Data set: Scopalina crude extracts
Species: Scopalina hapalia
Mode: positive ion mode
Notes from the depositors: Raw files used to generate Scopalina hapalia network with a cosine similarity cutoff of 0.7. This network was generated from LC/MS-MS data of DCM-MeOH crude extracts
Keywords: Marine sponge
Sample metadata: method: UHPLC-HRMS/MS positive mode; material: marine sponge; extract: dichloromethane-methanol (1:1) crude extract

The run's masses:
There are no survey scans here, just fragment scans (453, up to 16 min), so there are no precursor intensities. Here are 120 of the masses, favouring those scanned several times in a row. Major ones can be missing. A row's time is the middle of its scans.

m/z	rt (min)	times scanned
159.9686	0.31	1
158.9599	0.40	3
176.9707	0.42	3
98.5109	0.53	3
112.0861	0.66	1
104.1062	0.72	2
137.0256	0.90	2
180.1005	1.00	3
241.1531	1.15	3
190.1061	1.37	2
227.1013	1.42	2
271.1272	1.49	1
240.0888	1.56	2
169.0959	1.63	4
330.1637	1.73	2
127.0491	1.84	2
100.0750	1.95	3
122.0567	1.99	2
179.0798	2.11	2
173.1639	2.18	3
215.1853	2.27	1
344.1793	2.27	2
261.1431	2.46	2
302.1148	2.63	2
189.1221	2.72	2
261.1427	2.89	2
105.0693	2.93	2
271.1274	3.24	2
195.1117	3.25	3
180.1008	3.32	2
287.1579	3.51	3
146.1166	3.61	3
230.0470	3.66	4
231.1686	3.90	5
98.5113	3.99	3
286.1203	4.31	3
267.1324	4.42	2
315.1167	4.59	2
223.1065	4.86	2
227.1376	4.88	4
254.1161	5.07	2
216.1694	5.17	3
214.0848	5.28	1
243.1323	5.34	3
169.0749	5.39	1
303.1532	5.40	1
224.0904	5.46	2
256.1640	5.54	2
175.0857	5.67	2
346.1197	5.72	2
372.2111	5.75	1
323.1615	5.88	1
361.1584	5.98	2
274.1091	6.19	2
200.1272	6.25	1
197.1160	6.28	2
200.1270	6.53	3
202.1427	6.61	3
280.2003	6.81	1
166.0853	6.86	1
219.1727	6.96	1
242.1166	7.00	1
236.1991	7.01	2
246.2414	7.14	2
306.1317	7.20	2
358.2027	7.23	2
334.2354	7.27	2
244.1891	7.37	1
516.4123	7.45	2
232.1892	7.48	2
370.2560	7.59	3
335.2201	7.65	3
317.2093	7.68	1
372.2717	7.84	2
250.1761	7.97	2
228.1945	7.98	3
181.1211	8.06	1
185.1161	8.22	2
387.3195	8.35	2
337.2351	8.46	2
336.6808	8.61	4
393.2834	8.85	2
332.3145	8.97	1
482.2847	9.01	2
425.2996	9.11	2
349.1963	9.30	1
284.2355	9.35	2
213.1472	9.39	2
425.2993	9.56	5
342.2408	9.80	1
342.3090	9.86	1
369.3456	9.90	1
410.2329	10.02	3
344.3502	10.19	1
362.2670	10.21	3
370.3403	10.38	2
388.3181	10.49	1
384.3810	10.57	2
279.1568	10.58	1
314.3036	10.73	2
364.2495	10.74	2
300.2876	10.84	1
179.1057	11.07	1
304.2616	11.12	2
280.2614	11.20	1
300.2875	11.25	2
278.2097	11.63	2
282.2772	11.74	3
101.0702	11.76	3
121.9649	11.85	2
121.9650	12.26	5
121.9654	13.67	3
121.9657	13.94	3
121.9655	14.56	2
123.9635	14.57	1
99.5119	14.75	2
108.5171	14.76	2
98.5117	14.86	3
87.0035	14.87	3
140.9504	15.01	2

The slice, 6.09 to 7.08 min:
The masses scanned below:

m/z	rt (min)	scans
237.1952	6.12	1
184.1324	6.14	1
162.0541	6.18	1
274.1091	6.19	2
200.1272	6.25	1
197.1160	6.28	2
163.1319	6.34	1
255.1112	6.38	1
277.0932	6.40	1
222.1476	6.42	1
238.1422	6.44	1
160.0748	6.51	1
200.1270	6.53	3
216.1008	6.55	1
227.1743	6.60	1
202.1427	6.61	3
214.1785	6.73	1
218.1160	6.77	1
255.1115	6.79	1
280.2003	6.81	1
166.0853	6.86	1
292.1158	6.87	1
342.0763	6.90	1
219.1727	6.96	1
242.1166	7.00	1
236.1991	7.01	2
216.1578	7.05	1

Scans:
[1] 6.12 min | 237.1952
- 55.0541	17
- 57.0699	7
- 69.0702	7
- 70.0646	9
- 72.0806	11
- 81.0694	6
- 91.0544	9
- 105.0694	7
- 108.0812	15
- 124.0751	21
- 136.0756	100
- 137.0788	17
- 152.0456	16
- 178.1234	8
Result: Low-mass fragments fit 108.0812 C7H10N+, 105.0694 C8H9+, 91.0544 C7H7+, 81.0694 C6H9+, 72.0806 C4H10N+, 70.0646 C4H8N+, 69.0702 C5H9+, 57.0699 C4H9+, 55.0541 C4H7+. Candidate ion formulas, none certain: C14H25N2O+, score 0.27. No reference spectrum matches.

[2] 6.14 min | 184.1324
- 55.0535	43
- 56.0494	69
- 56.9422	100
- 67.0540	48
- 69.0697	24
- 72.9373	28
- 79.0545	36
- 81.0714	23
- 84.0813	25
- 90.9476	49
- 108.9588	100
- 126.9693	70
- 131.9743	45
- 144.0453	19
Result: Ion formula probably C10H18NO2+. Much of the strong signal is not assigned to this ion.

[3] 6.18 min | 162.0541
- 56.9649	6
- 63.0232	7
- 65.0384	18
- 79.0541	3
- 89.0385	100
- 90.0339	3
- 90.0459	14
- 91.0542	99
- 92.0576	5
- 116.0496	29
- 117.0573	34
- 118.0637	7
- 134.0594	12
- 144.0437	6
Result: Ion C9H8NO2+, likely [M+H]+ of C9H7NO2; structure open. Confidence 1.00.
Annotated peaks:
- m/z 144.0437 C9H6NO+
- m/z 134.0594 C8H8NO+
- m/z 117.0573 C8H7N+•
- m/z 116.0496 C8H6N+
- m/z 91.0542 C7H7+
- m/z 90.0459 C7H6+•
- m/z 89.0385 C7H5+
- m/z 65.0384 C5H5+
- m/z 63.0232 C5H3+

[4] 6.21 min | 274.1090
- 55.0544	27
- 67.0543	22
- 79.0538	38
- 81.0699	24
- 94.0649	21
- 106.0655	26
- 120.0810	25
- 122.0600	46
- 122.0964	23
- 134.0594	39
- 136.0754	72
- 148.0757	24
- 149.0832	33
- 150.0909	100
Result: Ion C12H20NO4S+, likely [M+H]+ of C12H19NO4S; structure open. Confidence 0.89.
Annotated peaks:
- m/z 150.0909 C9H12NO+
- m/z 149.0832 C9H11NO+•
- m/z 148.0757 C9H10NO+
- m/z 136.0754 C8H10NO+
- m/z 134.0594 C8H8NO+
- m/z 122.0964 C8H12N+
- m/z 122.0600 C7H8NO+
- m/z 120.0810 C8H10N+
- m/z 106.0655 C7H8N+
- m/z 94.0649 C6H8N+
- m/z 81.0699 C6H9+
- m/z 79.0538 C6H7+
- m/z 67.0543 C5H7+
- m/z 55.0544 C4H7+

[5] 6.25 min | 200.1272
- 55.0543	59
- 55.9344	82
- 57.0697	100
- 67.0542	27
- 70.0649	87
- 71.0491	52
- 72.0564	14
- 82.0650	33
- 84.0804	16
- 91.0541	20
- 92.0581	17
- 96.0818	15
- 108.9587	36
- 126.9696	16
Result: The ion is C10H18NO3+. Confidence 0.99.
Annotated peaks:
- m/z 96.0818 C6H10N+
- m/z 91.0541 C7H7+
- m/z 84.0804 C5H10N+
- m/z 82.0650 C5H8N+
- m/z 71.0491 C4H7O+
- m/z 70.0649 C4H8N+
- m/z 67.0542 C5H7+
- m/z 57.0697 C4H9+
- m/z 55.0543 C4H7+

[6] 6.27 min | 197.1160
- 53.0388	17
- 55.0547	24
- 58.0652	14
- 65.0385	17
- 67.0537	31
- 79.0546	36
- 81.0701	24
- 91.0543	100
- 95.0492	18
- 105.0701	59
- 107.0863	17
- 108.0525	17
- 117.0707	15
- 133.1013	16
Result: Mass differences fit CH2O2 + H2O to 133.1013. Low-mass fragments fit 133.1013 C10H13+, 105.0701 C8H9+, 91.0543 C7H7+, 81.0701 C6H9+, 79.0546 C6H7+, 67.0537 C5H7+, 65.0385 C5H5+, 58.0652 C3H8N+, 55.0547 C4H7+, 53.0388 C4H5+. No confident formula. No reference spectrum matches.

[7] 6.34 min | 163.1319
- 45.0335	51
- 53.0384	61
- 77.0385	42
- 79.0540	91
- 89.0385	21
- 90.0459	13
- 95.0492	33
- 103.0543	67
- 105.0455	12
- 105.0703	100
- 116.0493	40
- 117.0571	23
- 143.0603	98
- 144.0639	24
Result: Ion C8H19O3+, likely [M+H]+ of C8H18O3; structure open. Much of the strong signal is not assigned to this ion.

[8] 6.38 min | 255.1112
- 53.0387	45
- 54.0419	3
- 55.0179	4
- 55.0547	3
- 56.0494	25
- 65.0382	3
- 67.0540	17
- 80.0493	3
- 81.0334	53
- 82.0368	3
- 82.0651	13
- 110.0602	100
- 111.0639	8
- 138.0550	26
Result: Tentatively O=C1NCCC=C1CC(=O)c1c[nH]c2ccccc12 (C15H14N2O2, [M+H]+). Confidence 0.69.
Annotated peaks:
- m/z 138.0550 C7H8NO2+
- m/z 110.0602 C6H8NO+
- m/z 82.0651 C5H8N+
- m/z 81.0334 C5H5O+
- m/z 67.0540 C5H7+
- m/z 56.0494 C3H6N+
- m/z 55.0179 C3H3O+
- m/z 53.0387 C4H5+
Ranked candidates for C15H14N2O2 [M+H]+:
- O=C1NCCC=C1CC(=O)c1c[nH]c2ccccc12 (0.69)
- something else (0.31)

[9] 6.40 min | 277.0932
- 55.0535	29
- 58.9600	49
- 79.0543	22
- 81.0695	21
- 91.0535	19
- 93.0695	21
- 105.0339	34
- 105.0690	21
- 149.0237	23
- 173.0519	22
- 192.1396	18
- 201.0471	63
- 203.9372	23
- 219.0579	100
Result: Appears at about the same time as scan 8, and the two masses fit one molecule, C15H14N2O2, as [M+H]+ there and [M+Na]+ here. Going by this scan only: Low-mass fragments fit 93.0695 C7H9+, 91.0535 C7H7+, 81.0695 C6H9+, 79.0543 C6H7+, 55.0535 C4H7+. No confident formula. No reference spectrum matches.

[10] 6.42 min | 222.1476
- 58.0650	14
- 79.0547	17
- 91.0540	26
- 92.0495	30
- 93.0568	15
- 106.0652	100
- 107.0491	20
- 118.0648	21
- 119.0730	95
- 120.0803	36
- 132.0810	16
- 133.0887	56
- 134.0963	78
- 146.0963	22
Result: The ion is C13H20NO2+. Confidence 0.99.
Annotated peaks:
- m/z 146.0963 C10H12N+
- m/z 134.0963 C9H12N+
- m/z 132.0810 C9H10N+
- m/z 120.0803 C8H10N+
- m/z 119.0730 C8H9N+•
- m/z 118.0648 C8H8N+
- m/z 107.0491 C7H7O+
- m/z 106.0652 C7H8N+
- m/z 93.0568 C6H7N+•
- m/z 92.0495 C6H6N+
- m/z 91.0540 C7H7+
- m/z 79.0547 C6H7+
- m/z 58.0650 C3H8N+

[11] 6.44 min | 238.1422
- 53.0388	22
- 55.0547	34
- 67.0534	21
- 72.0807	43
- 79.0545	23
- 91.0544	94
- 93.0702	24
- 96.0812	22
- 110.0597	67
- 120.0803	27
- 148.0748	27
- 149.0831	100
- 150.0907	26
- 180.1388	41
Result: Ion C13H20NO3+, likely [M+H]+ of C13H19NO3; structure open. Confidence 0.70.
Annotated peaks:
- m/z 180.1388 C11H18NO+
- m/z 150.0907 C9H12NO+
- m/z 149.0831 C9H11NO+•
- m/z 148.0748 C9H10NO+
- m/z 120.0803 C8H10N+
- m/z 110.0597 C6H8NO+
- m/z 96.0812 C6H10N+
- m/z 93.0702 C7H9+
- m/z 91.0544 C7H7+
- m/z 79.0545 C6H7+
- m/z 72.0807 C4H10N+
- m/z 67.0534 C5H7+
- m/z 55.0547 C4H7+
- m/z 53.0388 C4H5+

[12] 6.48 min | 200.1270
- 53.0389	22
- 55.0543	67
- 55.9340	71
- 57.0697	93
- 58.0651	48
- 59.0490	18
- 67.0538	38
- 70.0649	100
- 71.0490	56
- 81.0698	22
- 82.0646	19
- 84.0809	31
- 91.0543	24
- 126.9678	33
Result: The ion is C10H18NO3+. Confidence 0.99.
Annotated peaks:
- m/z 91.0543 C7H7+
- m/z 84.0809 C5H10N+
- m/z 82.0646 C5H8N+
- m/z 81.0698 C6H9+
- m/z 71.0490 C4H7O+
- m/z 70.0649 C4H8N+
- m/z 67.0538 C5H7+
- m/z 59.0490 C3H7O+
- m/z 58.0651 C3H8N+
- m/z 57.0697 C4H9+
- m/z 55.0543 C4H7+
- m/z 53.0389 C4H5+

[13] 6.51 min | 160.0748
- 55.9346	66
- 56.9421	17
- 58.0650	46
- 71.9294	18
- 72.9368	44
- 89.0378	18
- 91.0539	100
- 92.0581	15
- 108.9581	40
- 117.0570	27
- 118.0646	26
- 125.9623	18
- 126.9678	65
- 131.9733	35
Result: Ion C10H10NO+, likely [M+H]+ of C10H9NO; structure open. Much of the strong signal is not assigned to this ion.

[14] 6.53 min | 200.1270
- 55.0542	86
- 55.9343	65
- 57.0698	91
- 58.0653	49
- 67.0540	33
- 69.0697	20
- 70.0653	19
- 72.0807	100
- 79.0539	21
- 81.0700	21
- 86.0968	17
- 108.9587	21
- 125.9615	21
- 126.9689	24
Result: The ion is C10H18NO3+. Confidence 0.99.
Annotated peaks:
- m/z 86.0968 C5H12N+
- m/z 81.0700 C6H9+
- m/z 79.0539 C6H7+
- m/z 72.0807 C4H10N+
- m/z 70.0653 C4H8N+
- m/z 69.0697 C5H9+
- m/z 67.0540 C5H7+
- m/z 58.0653 C3H8N+
- m/z 57.0698 C4H9+
- m/z 55.0542 C4H7+

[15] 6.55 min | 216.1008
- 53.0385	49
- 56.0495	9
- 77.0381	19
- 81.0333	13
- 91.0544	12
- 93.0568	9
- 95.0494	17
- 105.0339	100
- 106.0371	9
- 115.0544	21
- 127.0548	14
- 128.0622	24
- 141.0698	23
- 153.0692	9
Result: The ion is C13H14NO2+. Confidence 1.00.
Annotated peaks:
- m/z 153.0692 C12H9+
- m/z 141.0698 C11H9+
- m/z 128.0622 C10H8+•
- m/z 127.0548 C10H7+
- m/z 115.0544 C9H7+
- m/z 105.0339 C7H5O+
- m/z 95.0494 C6H7O+
- m/z 91.0544 C7H7+
- m/z 81.0333 C5H5O+
- m/z 77.0381 C6H5+
- m/z 56.0495 C3H6N+
- m/z 53.0385 C4H5+

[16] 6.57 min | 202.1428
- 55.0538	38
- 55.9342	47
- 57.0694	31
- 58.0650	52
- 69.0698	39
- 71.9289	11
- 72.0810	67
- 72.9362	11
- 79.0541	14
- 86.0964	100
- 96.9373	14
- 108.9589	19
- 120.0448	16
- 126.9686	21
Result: The ion is C10H20NO3+. Confidence 0.94.
Annotated peaks:
- m/z 79.0541 C6H7+
- m/z 69.0698 C5H9+
- m/z 57.0694 C4H9+
- m/z 55.0538 C4H7+

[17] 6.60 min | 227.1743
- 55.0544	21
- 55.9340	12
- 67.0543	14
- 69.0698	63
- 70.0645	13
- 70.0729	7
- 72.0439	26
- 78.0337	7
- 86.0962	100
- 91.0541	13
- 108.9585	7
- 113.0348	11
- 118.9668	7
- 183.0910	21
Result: The ion is C12H23N2O2+. Confidence 0.93.
Annotated peaks:
- m/z 113.0348 C4H5N2O2+
- m/z 91.0541 C7H7+
- m/z 86.0962 C5H12N+
- m/z 78.0337 C5H4N+
- m/z 72.0439 C3H6NO+
- m/z 70.0645 C4H8N+
- m/z 69.0698 C5H9+
- m/z 67.0543 C5H7+
- m/z 55.0544 C4H7+
Ranked candidates for C12H22N2O2 [M+H]+:
- Cyclo-(Leu-Ile), CCC(C)C1N=C(O)C(CC(C)C)N=C1O (0.21)
- 1,8-diazacyclotetradeca-7,14-diene-7,14-diol, OC1=NCCCCCC(O)=NCCCCC1 (0.08)
- something else (0.71)

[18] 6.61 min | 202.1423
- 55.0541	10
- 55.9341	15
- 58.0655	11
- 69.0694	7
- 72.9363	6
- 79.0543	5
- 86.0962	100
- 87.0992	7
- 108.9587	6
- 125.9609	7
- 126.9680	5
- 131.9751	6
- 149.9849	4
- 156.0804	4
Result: Ion C10H20NO3+, likely [M+H]+ of C10H19NO3; structure open. Confidence 0.82.
Annotated peaks:
- m/z 86.0962 C5H12N+
- m/z 79.0543 C6H7+
- m/z 69.0694 C5H9+
- m/z 58.0655 C3H8N+
- m/z 55.0541 C4H7+

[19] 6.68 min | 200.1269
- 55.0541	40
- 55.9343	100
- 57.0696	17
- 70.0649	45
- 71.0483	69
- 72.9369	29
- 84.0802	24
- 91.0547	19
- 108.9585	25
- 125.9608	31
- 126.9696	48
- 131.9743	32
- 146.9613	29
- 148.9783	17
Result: Ion C10H18NO3+, likely [M+H]+ of C10H17NO3; structure open. Much of the strong signal is not assigned to this ion.

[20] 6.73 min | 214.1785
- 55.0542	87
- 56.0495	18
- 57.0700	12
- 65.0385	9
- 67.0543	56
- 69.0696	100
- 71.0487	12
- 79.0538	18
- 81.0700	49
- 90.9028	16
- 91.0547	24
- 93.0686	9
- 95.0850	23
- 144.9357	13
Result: The ion is C12H24NO2+. Confidence 1.00.
Annotated peaks:
- m/z 95.0850 C7H11+
- m/z 91.0547 C7H7+
- m/z 81.0700 C6H9+
- m/z 79.0538 C6H7+
- m/z 71.0487 C4H7O+
- m/z 69.0696 C5H9+
- m/z 67.0543 C5H7+
- m/z 65.0385 C5H5+
- m/z 57.0700 C4H9+
- m/z 56.0495 C3H6N+
- m/z 55.0542 C4H7+

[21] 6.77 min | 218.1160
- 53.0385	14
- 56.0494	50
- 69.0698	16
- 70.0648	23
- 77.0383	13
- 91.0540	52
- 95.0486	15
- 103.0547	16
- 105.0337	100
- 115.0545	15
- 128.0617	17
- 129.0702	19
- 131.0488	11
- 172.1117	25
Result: The ion is C13H16NO2+. Confidence 1.00.
Annotated peaks:
- m/z 172.1117 C12H14N+
- m/z 131.0488 C9H7O+
- m/z 129.0702 C10H9+
- m/z 128.0617 C10H8+•
- m/z 115.0545 C9H7+
- m/z 105.0337 C7H5O+
- m/z 103.0547 C8H7+
- m/z 95.0486 C6H7O+
- m/z 91.0540 C7H7+
- m/z 77.0383 C6H5+
- m/z 70.0648 C4H8N+
- m/z 69.0698 C5H9+
- m/z 56.0494 C3H6N+
- m/z 53.0385 C4H5+

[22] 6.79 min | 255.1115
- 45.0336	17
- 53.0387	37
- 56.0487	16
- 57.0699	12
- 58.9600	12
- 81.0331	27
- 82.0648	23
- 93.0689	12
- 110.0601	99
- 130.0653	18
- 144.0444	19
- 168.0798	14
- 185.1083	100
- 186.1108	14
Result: Candidate ion formulas, none certain: C15H15N2O2+, score 0.68. The first would be C15H14N2O2 as [M+H]+. If C15H15N2O2+: peaks explained: 185.1083 C12H13N2+, 144.0444 C9H6NO+, 130.0653 C9H8N+, 110.0601 C6H8NO+, 82.0648 C5H8N+, 81.0331 C5H5O+, 57.0699 C4H9+, 56.0487 C3H6N+, 53.0387 C4H5+, 45.0336 C2H5O+. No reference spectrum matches.

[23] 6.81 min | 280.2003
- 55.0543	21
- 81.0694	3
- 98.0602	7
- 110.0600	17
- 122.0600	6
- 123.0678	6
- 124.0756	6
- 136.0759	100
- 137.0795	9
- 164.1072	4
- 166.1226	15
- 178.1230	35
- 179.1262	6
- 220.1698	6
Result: Ion formula probably C15H26N3O2+. Confidence 0.66.
Annotated peaks:
- m/z 220.1698 C14H22NO+
- m/z 178.1230 C11H16NO+
- m/z 166.1226 C10H16NO+
- m/z 136.0759 C8H10NO+
- m/z 124.0756 C7H10NO+
- m/z 122.0600 C7H8NO+
- m/z 110.0600 C6H8NO+
- m/z 98.0602 C5H8NO+
- m/z 55.0543 C4H7+

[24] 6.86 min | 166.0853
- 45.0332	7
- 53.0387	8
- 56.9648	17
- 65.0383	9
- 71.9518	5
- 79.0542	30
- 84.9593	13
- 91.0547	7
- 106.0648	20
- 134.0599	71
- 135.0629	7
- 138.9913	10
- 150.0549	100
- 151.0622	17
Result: Ion C9H12NO2+, likely [M+H]+ of C9H11NO2; structure open. Confidence 1.00.
Annotated peaks:
- m/z 151.0622 C8H9NO2+•
- m/z 150.0549 C8H8NO2+
- m/z 134.0599 C8H8NO+
- m/z 106.0648 C7H8N+
- m/z 91.0547 C7H7+
- m/z 79.0542 C6H7+
- m/z 65.0383 C5H5+
- m/z 53.0387 C4H5+
- m/z 45.0332 C2H5O+
Ranked candidates for C9H11NO2 [M+H]+:
- 4-(Dimethylamino)benzoic acid, CN(C)c1ccc(C(=O)O)cc1 (0.46)
- something else (0.54)

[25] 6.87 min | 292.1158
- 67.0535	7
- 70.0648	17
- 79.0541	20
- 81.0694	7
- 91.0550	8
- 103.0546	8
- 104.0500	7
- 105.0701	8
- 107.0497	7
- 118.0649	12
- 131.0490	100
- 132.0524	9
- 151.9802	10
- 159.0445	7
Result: Ion formula probably C15H18NO5+. Confidence 0.57.
Annotated peaks:
- m/z 159.0445 C10H7O2+
- m/z 131.0490 C9H7O+
- m/z 118.0649 C8H8N+
- m/z 107.0497 C7H7O+
- m/z 105.0701 C8H9+
- m/z 104.0500 C7H6N+
- m/z 103.0546 C8H7+
- m/z 91.0550 C7H7+
- m/z 81.0694 C6H9+
- m/z 79.0541 C6H7+
- m/z 70.0648 C4H8N+
- m/z 67.0535 C5H7+

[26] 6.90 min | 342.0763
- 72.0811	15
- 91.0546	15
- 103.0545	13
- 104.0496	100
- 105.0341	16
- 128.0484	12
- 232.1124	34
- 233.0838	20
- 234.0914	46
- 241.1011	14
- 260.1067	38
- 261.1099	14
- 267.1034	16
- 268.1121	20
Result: Low-mass fragments fit 104.0496 C7H6N+, 103.0545 C8H7+, 91.0546 C7H7+, 72.0811 C4H10N+. Candidate ion formulas, none certain: C18H16NO4S+, score 0.23. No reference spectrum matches.

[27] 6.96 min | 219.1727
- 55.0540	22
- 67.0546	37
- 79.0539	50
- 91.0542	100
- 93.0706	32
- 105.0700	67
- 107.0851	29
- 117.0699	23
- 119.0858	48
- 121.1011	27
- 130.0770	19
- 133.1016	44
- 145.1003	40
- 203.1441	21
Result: The ion is C15H23O+. Confidence 1.00.
Annotated peaks:
- m/z 203.1441 C14H19O+
- m/z 145.1003 C11H13+
- m/z 133.1016 C10H13+
- m/z 130.0770 C10H10+•
- m/z 121.1011 C9H13+
- m/z 119.0858 C9H11+
- m/z 117.0699 C9H9+
- m/z 107.0851 C8H11+
- m/z 105.0700 C8H9+
- m/z 93.0706 C7H9+
- m/z 91.0542 C7H7+
- m/z 79.0539 C6H7+
- m/z 67.0546 C5H7+
- m/z 55.0540 C4H7+

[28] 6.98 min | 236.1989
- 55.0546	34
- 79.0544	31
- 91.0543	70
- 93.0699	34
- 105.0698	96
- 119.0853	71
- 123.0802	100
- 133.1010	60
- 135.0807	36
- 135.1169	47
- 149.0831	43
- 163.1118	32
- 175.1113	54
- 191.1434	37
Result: Ion C15H26NO+, likely [M+H]+ of C15H25NO; structure open. Confidence 0.93.
Annotated peaks:
- m/z 191.1434 C13H19O+
- m/z 163.1118 C11H15O+
- m/z 135.1169 C10H15+
- m/z 135.0807 C9H11O+
- m/z 133.1010 C10H13+
- m/z 123.0802 C8H11O+
- m/z 119.0853 C9H11+
- m/z 105.0698 C8H9+
- m/z 93.0699 C7H9+
- m/z 91.0543 C7H7+
- m/z 79.0544 C6H7+
- m/z 55.0546 C4H7+

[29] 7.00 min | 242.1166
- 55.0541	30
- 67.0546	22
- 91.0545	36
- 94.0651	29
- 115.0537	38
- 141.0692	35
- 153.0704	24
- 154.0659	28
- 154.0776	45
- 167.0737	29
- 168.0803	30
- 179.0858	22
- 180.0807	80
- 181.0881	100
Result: Ion formula probably C15H16NO2+. Confidence 0.90.
Annotated peaks:
- m/z 181.0881 C13H11N+•
- m/z 180.0807 C13H10N+
- m/z 179.0858 C14H11+
- m/z 168.0803 C12H10N+
- m/z 167.0737 C12H9N+•
- m/z 154.0776 C12H10+•
- m/z 154.0659 C11H8N+
- m/z 153.0704 C12H9+
- m/z 141.0692 C11H9+
- m/z 115.0537 C9H7+
- m/z 94.0651 C6H8N+
- m/z 91.0545 C7H7+
- m/z 67.0546 C5H7+
- m/z 55.0541 C4H7+

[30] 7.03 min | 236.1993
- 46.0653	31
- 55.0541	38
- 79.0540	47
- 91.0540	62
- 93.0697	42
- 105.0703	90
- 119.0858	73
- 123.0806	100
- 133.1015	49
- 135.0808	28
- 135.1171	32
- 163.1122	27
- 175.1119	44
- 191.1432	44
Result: Ion C15H26NO+, likely [M+H]+ of C15H25NO; structure open. Confidence 0.93.
Annotated peaks:
- m/z 191.1432 C13H19O+
- m/z 163.1122 C11H15O+
- m/z 135.1171 C10H15+
- m/z 135.0808 C9H11O+
- m/z 133.1015 C10H13+
- m/z 123.0806 C8H11O+
- m/z 119.0858 C9H11+
- m/z 105.0703 C8H9+
- m/z 93.0697 C7H9+
- m/z 91.0540 C7H7+
- m/z 79.0540 C6H7+
- m/z 55.0541 C4H7+
- m/z 46.0653 C2H8N+

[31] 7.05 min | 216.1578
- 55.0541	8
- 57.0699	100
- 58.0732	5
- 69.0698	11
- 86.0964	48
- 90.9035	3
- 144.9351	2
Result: Ion C11H22NO3+, likely [M+H]+ of C11H21NO3; structure open. Confidence 0.98.
Annotated peaks:
- m/z 86.0964 C5H12N+
- m/z 69.0698 C5H9+
- m/z 57.0699 C4H9+
- m/z 55.0541 C4H7+

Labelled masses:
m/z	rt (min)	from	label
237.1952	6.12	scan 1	unassigned
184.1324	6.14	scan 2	tentatively C10H18NO2+ (the spectrum may be mixed)
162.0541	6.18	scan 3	probably C9H7NO2 [M+H]+
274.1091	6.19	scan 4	probably C12H19NO4S [M+H]+
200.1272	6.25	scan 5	C10H18NO3+
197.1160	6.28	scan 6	unassigned
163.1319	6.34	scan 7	probably C8H18O3 [M+H]+ (the spectrum may be mixed)
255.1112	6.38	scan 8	tentatively O=C1NCCC=C1CC(=O)c1c[nH]c2ccccc12, C15H14N2O2 [M+H]+
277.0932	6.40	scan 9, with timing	probably [M+Na]+ of the molecule that gives 255.1112 (tentatively O=C1NCCC=C1CC(=O)c1c[nH]c2ccccc12)
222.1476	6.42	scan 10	C13H20NO2+
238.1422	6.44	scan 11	probably C13H19NO3 [M+H]+
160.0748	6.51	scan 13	probably C10H9NO [M+H]+ (the spectrum may be mixed)
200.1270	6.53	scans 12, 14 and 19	probably C10H17NO3 [M+H]+ (the spectrum may be mixed)
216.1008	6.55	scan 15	C13H14NO2+
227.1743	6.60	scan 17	C12H23N2O2+
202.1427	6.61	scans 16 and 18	probably C10H19NO3 [M+H]+
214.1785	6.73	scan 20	C12H24NO2+
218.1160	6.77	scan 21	C13H16NO2+
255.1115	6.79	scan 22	unassigned
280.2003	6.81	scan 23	tentatively C15H26N3O2+
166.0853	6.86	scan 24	probably C9H11NO2 [M+H]+
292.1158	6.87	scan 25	tentatively C15H18NO5+
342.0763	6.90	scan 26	unassigned
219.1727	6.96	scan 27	C15H23O+
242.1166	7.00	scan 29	tentatively C15H16NO2+
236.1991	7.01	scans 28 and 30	probably C15H25NO [M+H]+
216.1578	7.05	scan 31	probably C11H21NO3 [M+H]+

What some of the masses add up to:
- At 6.38 min, 2 masses probably come from one molecule, tentatively O=C1NCCC=C1CC(=O)c1c[nH]c2ccccc12 (C15H14N2O2): 255.1112 [M+H]+ and 277.0932 [M+Na]+.